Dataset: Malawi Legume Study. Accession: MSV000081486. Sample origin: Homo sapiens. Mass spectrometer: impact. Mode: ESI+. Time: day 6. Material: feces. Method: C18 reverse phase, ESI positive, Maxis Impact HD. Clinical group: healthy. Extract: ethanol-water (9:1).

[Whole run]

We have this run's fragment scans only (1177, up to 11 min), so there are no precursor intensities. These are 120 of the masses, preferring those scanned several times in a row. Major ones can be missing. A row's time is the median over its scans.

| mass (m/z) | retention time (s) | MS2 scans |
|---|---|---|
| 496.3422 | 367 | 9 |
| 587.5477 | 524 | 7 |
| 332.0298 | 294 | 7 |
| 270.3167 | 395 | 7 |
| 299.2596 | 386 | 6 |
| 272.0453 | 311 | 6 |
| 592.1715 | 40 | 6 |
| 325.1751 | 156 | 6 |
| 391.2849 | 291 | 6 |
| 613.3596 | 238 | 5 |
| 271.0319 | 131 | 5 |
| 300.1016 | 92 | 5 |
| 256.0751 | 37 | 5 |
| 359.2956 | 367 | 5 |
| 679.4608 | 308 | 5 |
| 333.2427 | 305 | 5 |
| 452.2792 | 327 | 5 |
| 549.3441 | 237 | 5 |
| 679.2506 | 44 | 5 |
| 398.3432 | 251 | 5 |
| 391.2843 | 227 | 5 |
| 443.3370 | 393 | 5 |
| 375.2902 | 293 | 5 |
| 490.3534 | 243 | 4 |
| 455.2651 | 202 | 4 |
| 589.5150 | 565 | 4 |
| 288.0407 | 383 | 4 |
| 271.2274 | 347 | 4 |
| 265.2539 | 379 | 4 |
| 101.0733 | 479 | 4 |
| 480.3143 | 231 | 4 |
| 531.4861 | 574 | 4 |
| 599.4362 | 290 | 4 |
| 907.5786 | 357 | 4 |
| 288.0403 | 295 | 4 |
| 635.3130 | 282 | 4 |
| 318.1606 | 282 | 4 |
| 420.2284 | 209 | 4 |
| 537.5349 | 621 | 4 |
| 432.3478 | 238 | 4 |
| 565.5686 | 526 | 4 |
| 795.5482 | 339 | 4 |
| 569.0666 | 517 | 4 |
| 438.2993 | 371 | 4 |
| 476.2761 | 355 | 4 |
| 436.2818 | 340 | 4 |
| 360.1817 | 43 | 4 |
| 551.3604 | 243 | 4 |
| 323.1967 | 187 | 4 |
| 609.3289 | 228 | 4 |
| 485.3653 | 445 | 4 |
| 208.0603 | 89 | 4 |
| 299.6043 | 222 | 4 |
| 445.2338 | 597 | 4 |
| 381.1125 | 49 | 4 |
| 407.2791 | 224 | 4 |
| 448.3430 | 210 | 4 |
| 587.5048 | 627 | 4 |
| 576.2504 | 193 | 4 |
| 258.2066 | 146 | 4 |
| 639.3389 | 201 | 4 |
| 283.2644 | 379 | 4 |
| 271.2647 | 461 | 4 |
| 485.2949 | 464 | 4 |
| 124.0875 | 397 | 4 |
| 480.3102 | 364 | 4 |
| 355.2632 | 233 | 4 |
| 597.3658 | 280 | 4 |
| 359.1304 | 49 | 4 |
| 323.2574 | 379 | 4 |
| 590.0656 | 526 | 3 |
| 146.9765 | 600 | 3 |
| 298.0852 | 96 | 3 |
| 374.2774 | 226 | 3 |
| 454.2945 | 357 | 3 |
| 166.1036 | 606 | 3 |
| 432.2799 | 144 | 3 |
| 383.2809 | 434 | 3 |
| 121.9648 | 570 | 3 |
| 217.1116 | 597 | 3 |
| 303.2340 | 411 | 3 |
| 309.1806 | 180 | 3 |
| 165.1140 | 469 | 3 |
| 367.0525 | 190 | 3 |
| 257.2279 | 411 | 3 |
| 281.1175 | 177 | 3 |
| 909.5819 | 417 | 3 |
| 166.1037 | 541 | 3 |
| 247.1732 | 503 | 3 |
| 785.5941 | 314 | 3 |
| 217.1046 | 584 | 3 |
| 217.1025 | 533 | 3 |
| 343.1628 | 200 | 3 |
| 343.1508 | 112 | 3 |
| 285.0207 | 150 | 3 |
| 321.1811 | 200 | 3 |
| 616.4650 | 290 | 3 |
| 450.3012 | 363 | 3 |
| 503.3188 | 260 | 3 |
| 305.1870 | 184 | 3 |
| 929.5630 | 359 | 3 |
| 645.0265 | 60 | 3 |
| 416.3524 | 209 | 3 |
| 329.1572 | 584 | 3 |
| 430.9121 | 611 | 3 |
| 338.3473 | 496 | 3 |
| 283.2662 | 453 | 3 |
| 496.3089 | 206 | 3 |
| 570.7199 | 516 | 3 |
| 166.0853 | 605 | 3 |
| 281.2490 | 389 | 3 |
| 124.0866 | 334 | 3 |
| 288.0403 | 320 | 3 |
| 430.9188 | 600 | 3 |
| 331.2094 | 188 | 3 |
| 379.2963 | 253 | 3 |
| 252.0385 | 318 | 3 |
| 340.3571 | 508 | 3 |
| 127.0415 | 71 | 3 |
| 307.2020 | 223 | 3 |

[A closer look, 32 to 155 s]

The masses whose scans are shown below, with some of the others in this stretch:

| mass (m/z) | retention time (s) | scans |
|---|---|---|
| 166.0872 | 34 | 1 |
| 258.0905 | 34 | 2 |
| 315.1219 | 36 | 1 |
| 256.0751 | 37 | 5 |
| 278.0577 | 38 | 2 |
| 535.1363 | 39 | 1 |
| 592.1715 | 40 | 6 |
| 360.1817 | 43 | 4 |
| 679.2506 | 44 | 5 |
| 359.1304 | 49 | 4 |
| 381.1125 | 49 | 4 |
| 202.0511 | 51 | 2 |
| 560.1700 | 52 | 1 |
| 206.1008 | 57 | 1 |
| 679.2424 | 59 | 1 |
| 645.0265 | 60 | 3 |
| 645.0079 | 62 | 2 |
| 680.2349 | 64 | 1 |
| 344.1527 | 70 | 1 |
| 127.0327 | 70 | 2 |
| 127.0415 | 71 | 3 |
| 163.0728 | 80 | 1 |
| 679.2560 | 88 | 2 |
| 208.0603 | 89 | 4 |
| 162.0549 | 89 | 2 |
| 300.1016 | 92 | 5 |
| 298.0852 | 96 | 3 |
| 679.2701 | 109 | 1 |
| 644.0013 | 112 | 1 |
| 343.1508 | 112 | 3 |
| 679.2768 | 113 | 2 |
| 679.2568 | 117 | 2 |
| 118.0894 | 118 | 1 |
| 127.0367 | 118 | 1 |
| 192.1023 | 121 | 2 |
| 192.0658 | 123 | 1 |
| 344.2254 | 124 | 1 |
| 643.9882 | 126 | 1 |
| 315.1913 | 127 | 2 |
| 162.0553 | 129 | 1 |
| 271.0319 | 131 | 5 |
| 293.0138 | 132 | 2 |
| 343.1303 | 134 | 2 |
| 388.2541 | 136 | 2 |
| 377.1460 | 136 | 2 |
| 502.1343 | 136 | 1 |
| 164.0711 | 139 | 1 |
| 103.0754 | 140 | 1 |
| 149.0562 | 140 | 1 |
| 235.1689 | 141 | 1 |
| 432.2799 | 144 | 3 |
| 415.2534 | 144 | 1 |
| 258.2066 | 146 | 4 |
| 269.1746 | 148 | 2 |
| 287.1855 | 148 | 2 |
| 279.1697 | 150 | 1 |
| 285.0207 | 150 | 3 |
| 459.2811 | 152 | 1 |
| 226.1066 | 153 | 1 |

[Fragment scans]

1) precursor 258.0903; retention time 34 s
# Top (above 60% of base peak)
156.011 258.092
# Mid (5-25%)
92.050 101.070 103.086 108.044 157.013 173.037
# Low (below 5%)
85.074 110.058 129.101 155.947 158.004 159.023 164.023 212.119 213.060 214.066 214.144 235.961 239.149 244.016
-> C10H16N3O3S+; most likely C10H15N3O3S as [M+H]+. No structure assigned. (p = 0.95). Likely class: Benzene and substituted derivatives.
Assigned peaks:
  258.092 = precursor
  173.037 = C6H9N2O2S+
  159.023 = C5H7N2O2S+
  156.011 = C6H6NO2S+
  108.044 = C6H6NO+
  103.086 = C4H11N2O+
  101.070 = C4H9N2O+
  92.050 = C6H6N+

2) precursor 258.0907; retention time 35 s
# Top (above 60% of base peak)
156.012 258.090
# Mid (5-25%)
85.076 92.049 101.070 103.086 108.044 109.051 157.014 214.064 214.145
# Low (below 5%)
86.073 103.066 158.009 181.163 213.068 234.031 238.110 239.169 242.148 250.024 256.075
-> C10H16N3O3S+; most likely C10H15N3O3S as [M+H]+. No structure assigned. (p = 0.94). Likely class: Benzene and substituted derivatives.
Assigned peaks:
  258.090 = precursor
  214.064 = C8H12N3O2S+
  156.012 = C6H6NO2S+
  108.044 = C6H6NO+
  103.086 = C4H11N2O+
  101.070 = C4H9N2O+
  92.049 = C6H6N+
  85.076 = C4H9N2+

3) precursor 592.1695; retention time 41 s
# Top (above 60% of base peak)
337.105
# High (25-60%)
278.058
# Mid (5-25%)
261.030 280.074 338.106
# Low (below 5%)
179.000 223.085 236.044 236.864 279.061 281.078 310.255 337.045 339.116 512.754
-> Best ion formula, uncertain: C27H32FN3O7PS+. (p = 0.58).
Possible structures for C27H31FN3O7PS [M+H]+ (probability):
  CCOP(=O)(CNC(=O)CCSC1c2c(c(O)c3ncccc3c2OC)C(=O)N1Cc1ccc(F)cc1)OCC (10%)
  CCOP(=O)(CNC(=O)CCSc1c2c(OC)c3cccnc3c(O)c2c(O)n1Cc1ccc(F)cc1)OCC (7%)
  not listed (83%)

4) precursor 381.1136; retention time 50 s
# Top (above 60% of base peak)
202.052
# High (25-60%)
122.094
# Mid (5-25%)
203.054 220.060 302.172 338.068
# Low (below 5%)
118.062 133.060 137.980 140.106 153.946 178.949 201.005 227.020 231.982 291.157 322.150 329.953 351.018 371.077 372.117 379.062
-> Composition C12H26N2NaO6S2+; not identified further. (p = 0.96). Likely class: Organic sulfuric acids and derivatives.
Assigned peaks:
  338.068 = C10H21NNaO6S2+
  122.094 = C6H13NNa+

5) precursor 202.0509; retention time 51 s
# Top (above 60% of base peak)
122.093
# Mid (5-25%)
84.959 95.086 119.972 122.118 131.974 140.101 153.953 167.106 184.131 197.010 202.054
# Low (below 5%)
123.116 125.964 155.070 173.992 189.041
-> Likely Cyclamate, O=S(=O)(O)NC1CCCCC1 (C6H13NO3S, [M+Na]+). (p = 0.84). Likely class: Organic sulfuric acids and derivatives.
Possible structures for C6H13NO3S [M+Na]+ (probability):
  Cyclamate, O=S(=O)(O)NC1CCCCC1 (84%)
  not listed (16%)
Assigned peaks:
  122.093 = C6H13NNa+

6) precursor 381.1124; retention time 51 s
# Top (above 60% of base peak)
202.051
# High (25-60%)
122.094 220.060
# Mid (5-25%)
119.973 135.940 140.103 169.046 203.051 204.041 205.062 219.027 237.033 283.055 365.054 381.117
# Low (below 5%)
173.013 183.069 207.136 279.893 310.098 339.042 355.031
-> Comes out with scan 5, and the two masses fit one molecule, C6H13NO3S, as [M+Na]+ there and [2M+Na]+ here. The ion is then C12H26N2NaO6S2+.
Assigned peaks:
  381.117 = precursor
  237.033 = C5H14N2NaO3S2+
  220.060 = C6H15NNaO4S+
  207.136 = C11H20NaO2+
  183.069 = C6H15O4S+
  122.094 = C6H13NNa+

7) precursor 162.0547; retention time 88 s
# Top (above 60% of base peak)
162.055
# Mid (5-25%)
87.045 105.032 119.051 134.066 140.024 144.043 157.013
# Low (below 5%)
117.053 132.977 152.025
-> Best ion formula, uncertain: C9H8NO2+. Possibly formed in the source.

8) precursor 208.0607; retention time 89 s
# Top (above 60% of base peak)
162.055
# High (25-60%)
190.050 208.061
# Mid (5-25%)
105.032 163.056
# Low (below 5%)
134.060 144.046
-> C10H10NO4+; most likely C10H9NO4 as [M+H]+. No structure assigned. (p = 0.97).
Possible structures for C10H9NO4 [M+H]+ (probability):
  2-(6-hydroxy-2-oxo-1,3-dihydroindol-3-yl)acetic acid, O=C(O)CC1C(=O)Nc2cc(O)ccc21 (8%)
  2-(7-hydroxy-2-oxo-1,3-dihydroindol-3-yl)acetic acid, O=C(O)CC1C(=O)Nc2c(O)cccc21 (7%)
  2-(5-hydroxy-2-oxo-1,3-dihydroindol-3-yl)acetic acid, O=C(O)CC1C(=O)Nc2ccc(O)cc21 (in silico) (5%)
  not listed (80%)
Assigned peaks:
  208.061 = precursor
  190.050 = C10H8NO3+
  162.055 = C9H8NO2+
  144.046 = C9H6NO+

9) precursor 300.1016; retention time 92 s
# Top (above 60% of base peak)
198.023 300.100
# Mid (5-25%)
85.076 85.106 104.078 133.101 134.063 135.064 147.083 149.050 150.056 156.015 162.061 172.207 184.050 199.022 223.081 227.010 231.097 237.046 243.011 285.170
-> C12H18N3O4S+; most likely C12H17N3O4S as [M+H]+. No structure assigned. A better scan would help confirm this. (p = 0.71).
Assigned peaks:
  300.100 = precursor
  198.023 = C8H8NO3S+
  184.050 = C10H6N3O+
  150.056 = C8H8NO2+
  147.083 = C7H15OS+
  134.063 = C5H12NOS+
  133.101 = C10H13+
  85.076 = C4H9N2+

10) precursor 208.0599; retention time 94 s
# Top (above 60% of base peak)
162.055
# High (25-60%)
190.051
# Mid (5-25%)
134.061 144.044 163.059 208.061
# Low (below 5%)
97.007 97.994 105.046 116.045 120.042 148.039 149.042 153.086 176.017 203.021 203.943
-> C10H10NO4+; most likely C10H9NO4 as [M+H]+. No structure assigned. (p = 0.96).
Possible structures for C10H9NO4 [M+H]+ (probability):
  2-(6-hydroxy-2-oxo-1,3-dihydroindol-3-yl)acetic acid, O=C(O)CC1C(=O)Nc2cc(O)ccc21 (8%)
  2-(7-hydroxy-2-oxo-1,3-dihydroindol-3-yl)acetic acid, O=C(O)CC1C(=O)Nc2c(O)cccc21 (7%)
  2-(5-hydroxy-2-oxo-1,3-dihydroindol-3-yl)acetic acid, O=C(O)CC1C(=O)Nc2ccc(O)cc21 (in silico) (5%)
  not listed (80%)
Assigned peaks:
  208.061 = precursor
  190.051 = C10H8NO3+
  162.055 = C9H8NO2+
  144.044 = C9H6NO+
  134.061 = C8H8NO+

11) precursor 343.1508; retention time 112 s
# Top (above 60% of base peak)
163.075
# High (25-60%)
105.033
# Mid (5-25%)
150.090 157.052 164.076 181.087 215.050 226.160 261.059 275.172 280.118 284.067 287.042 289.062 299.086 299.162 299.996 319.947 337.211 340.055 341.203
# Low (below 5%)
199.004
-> Formula candidates: C15H23N2O7+, score 0.13.

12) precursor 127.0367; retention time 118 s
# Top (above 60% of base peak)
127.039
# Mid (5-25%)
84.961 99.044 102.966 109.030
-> Composition C6H7O3+; not identified further.

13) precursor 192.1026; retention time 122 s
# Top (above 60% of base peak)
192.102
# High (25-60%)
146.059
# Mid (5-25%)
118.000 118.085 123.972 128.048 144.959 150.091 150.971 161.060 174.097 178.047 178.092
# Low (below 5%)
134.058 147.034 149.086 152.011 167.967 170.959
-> Composition C11H14NO2+; not identified further.

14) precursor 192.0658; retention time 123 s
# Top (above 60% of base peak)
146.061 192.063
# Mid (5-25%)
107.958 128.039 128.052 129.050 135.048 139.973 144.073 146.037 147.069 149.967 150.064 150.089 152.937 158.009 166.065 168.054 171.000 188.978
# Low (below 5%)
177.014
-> Mass differences fit CH2O2 to 146.061. Formula candidates: C10H10NO3+, score 0.58. Top candidate: [M+H]+ of C10H9NO3.

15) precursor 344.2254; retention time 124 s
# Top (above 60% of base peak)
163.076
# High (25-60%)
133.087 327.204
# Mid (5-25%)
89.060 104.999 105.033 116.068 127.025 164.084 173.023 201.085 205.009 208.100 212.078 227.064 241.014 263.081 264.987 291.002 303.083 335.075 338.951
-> Tentatively heptaethylene glycol, OCCOCCOCCOCCOCCOCCOCCO (C14H30O8, [M+NH4]+). A better scan would help confirm this. (p = 0.65).
Possible structures for C14H30O8 [M+NH4]+ (probability):
  heptaethylene glycol, OCCOCCOCCOCCOCCOCCOCCO (65%)
  not listed (35%)
Assigned peaks:
  327.204 = C14H31O8+
  163.076 = C10H11O2+
  133.087 = C6H13O3+
  105.033 = C7H5O+
  89.060 = C4H9O2+

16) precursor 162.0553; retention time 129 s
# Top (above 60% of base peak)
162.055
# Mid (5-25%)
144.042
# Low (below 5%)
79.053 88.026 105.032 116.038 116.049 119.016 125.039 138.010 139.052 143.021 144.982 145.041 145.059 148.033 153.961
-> C9H8NO2+; most likely C9H7NO2 as [M+H]+. No structure assigned.

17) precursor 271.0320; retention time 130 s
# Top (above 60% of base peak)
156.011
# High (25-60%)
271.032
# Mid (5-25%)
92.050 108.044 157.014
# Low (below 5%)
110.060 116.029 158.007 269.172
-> Level 2: sulfamethizole | C9H10N4O2S2 | [M+H]+ | Cc1nnc(NS(=O)(=O)c2ccc(N)cc2)s1. Compound class: Benzene and substituted derivatives.
Assigned peaks:
  271.032 = precursor
  156.011 = C6H6NO2S+
  116.029 = C3H6N3S+
  108.044 = C6H6NO+
  92.050 = C6H6N+

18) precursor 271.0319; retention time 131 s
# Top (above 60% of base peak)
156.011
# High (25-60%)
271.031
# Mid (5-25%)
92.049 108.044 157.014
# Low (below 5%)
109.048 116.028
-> C9H10N4O2S2, seen as [M+H]+. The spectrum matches sulfamethizole, O=S(=O)(Nc1nnc(C)s1)c1ccc(N)cc1 (MSI level 2). Regioisomers cannot be ruled out by MS2. (Benzenoids > Benzene and substituted derivatives).
Assigned peaks:
  271.031 = precursor
  156.011 = C6H6NO2S+
  116.028 = C3H6N3S+
  108.044 = C6H6NO+
  92.049 = C6H6N+

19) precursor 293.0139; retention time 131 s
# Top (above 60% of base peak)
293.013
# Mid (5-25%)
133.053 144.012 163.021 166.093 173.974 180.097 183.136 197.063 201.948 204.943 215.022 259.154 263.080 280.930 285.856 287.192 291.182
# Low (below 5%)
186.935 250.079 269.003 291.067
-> Comes out with scan 17, and together they fit one molecule, C9H10N4O2S2, as [M+H]+ there and [M+Na]+ here. So this ion is probably C9H10N4NaO2S2+.

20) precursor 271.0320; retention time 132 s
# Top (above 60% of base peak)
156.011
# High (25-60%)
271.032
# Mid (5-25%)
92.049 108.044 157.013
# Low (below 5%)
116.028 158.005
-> sulfamethizole, C9H10N4O2S2, [M+H]+, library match (level 2). SMILES O=S(=O)(Nc1nnc(C)s1)c1ccc(N)cc1.
Assigned peaks:
  271.032 = precursor
  156.011 = C6H6NO2S+
  116.028 = C3H6N3S+
  108.044 = C6H6NO+
  92.049 = C6H6N+

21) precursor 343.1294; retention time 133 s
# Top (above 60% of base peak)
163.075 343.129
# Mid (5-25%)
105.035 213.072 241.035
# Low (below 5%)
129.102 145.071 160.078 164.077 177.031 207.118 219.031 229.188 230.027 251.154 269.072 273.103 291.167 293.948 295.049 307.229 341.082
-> Best ion formula, uncertain: C18H19N2O5+. (p = 0.56).
Assigned peaks:
  343.129 = precursor
  207.118 = C16H15+
  163.075 = C10H11O2+
  129.102 = C6H13N2O+
  105.035 = C7H5O+

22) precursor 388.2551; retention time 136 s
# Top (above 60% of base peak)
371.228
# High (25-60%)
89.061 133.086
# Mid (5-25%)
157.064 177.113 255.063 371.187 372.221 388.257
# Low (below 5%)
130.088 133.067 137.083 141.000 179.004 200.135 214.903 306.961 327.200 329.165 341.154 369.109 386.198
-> Likely Octaethylene glycol, OCCOCCOCCOCCOCCOCCOCCOCCO (C16H34O9, [M+NH4]+). (p = 0.84). Likely class: Organooxygen compounds. A better scan would help confirm this.
Possible structures for C16H34O9 [M+NH4]+ (probability):
  Octaethylene glycol, OCCOCCOCCOCCOCCOCCOCCOCCO (84%)
  not listed (16%)
Assigned peaks:
  388.257 = precursor
  372.221 = C15H34NO9+
  371.228 = C16H35O9+
  327.200 = C14H31O8+
  177.113 = C8H17O4+
  133.086 = C6H13O3+
  89.061 = C4H9O2+

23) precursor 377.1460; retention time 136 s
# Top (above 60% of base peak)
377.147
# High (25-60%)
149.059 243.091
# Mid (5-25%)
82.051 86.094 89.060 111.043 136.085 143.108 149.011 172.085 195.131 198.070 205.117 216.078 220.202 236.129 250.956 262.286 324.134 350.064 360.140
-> Tentatively Riboflavin, Cc1cc2nc3c(=O)[nH]c(=O)nc-3n(CC(O)C(O)C(O)CO)c2cc1C (C17H20N4O6, [M+H]+). (p = 0.58).
Possible structures for C17H20N4O6 [M+H]+ (probability):
  Riboflavin, Cc1cc2nc3c(=O)[nH]c(=O)nc-3n(CC(O)C(O)C(O)CO)c2cc1C (58%)
  Cc1ccc2c(nc3c(=O)[nH]c(=O)nc-3n2CC(O)C(O)C(O)CO)c1C (10%)
  not listed (32%)
Assigned peaks:
  377.147 = precursor
  236.129 = C13H18NO3+
  149.059 = C9H9O2+
  111.043 = C6H7O2+
  89.060 = C4H9O2+

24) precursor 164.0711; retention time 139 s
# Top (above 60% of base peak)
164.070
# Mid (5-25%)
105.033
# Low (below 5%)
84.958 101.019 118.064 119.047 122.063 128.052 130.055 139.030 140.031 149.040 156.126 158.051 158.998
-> Best ion formula, uncertain: C9H10NO2+.

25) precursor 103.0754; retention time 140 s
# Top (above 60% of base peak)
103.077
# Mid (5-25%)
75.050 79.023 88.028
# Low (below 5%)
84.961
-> Best ion formula, uncertain: C5H11O2+. A better scan would help confirm this.

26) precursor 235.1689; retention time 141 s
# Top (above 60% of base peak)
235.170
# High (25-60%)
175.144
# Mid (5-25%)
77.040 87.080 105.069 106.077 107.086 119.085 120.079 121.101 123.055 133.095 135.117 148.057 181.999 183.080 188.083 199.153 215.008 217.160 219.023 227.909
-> Low-mass fragments fit 135.117 C10H15+, 121.101 C9H13+, 119.085 C9H11+, 107.086 C8H11+.

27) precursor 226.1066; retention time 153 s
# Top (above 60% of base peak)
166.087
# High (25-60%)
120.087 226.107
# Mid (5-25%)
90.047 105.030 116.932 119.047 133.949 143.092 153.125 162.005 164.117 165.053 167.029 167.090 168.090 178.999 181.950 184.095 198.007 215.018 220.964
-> C11H16NO4+; most likely C11H15NO4 as [M+H]+. No structure assigned. A better scan would help confirm this. (p = 0.75).
Assigned peaks:
  226.107 = precursor
  166.087 = C9H12NO2+

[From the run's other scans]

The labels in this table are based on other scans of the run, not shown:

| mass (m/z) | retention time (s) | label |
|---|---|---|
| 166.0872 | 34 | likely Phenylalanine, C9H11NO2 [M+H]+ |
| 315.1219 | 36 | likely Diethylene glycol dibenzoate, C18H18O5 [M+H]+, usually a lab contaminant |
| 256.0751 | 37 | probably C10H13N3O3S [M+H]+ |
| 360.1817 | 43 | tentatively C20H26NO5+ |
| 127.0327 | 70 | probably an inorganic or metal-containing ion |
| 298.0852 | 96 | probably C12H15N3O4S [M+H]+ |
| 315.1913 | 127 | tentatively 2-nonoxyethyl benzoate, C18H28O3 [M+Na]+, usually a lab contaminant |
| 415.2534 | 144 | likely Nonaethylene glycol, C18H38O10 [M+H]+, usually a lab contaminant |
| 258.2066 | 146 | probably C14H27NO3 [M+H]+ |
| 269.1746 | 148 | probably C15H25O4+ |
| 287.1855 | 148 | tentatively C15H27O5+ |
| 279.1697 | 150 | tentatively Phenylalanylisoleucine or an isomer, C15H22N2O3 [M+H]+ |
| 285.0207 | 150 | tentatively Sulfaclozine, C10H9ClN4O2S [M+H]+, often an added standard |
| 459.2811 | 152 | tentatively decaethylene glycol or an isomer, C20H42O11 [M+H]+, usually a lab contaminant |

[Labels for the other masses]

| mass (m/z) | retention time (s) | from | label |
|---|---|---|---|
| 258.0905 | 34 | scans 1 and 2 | probably C10H15N3O3S [M+H]+ |
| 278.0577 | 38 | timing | probably [M+Na]+ of the molecule that gives 256.0751 (C10H13N3O3S) |
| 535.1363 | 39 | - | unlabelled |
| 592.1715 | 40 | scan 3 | tentatively C27H32FN3O7PS+ |
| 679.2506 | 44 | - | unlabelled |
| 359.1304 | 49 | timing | probably [2M+H]+ of the molecule that gives 202.0511 (likely Cyclamate) |
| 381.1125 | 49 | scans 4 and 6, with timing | probably [2M+Na]+ of the molecule that gives 202.0511 (likely Cyclamate) |
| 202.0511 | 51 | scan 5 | likely Cyclamate, C6H13NO3S [M+Na]+ |
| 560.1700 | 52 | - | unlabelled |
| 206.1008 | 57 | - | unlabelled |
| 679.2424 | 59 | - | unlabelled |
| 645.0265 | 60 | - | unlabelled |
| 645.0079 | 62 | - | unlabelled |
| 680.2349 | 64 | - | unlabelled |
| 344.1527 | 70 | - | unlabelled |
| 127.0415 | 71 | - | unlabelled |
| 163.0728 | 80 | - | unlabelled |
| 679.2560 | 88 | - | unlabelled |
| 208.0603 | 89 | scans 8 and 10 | probably C10H9NO4 [M+H]+ |
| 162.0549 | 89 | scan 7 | tentatively C9H8NO2+ |
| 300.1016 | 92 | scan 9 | probably C12H17N3O4S [M+H]+ |
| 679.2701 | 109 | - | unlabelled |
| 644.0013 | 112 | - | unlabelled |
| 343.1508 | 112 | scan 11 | unlabelled |
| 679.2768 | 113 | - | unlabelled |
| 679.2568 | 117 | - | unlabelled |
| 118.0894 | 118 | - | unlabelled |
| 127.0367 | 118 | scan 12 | probably C6H7O3+ |
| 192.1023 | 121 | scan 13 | probably C11H14NO2+ |
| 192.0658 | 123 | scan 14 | unlabelled |
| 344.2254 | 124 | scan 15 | tentatively heptaethylene glycol, C14H30O8 [M+NH4]+, usually a lab contaminant |
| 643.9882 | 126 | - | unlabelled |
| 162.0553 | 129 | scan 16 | probably C9H7NO2 [M+H]+ |
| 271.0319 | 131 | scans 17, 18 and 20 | putatively sulfamethizole, C9H10N4O2S2 [M+H]+, often an added standard |
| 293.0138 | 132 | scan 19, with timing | probably [M+Na]+ of the molecule that gives 271.0319 (putatively sulfamethizole), often an added standard |
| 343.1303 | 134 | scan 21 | tentatively C18H19N2O5+ |
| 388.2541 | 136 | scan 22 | likely Octaethylene glycol, C16H34O9 [M+NH4]+, usually a lab contaminant |
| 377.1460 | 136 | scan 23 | tentatively Riboflavin, C17H20N4O6 [M+H]+ |
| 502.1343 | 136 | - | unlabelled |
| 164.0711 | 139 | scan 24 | tentatively C9H10NO2+ |
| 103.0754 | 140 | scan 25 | tentatively C5H11O2+ |
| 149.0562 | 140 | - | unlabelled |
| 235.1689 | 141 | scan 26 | unlabelled |
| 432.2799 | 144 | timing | probably [M+NH4]+ of the molecule that gives 415.2534 (likely Nonaethylene glycol), usually a lab contaminant |
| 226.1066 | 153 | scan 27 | probably C11H15NO4 [M+H]+ |

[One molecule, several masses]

- At 37 s, 2 masses probably come from one molecule, C10H13N3O3S: 256.0751 [M+H]+ and 278.0577 [M+Na]+.
- At 51 s, 3 masses probably come from one molecule, likely Cyclamate (C6H13NO3S): 202.0511 [M+Na]+, 359.1304 [2M+H]+ and 381.1125 [2M+Na]+.
- At 131 s, 2 masses probably come from one molecule, putatively sulfamethizole (C9H10N4O2S2), often an added standard: 271.0319 [M+H]+ and 293.0138 [M+Na]+.
- At 144 s, 2 masses probably come from one molecule, likely Nonaethylene glycol (C18H38O10), usually a lab contaminant: 415.2534 [M+H]+ and 432.2799 [M+NH4]+.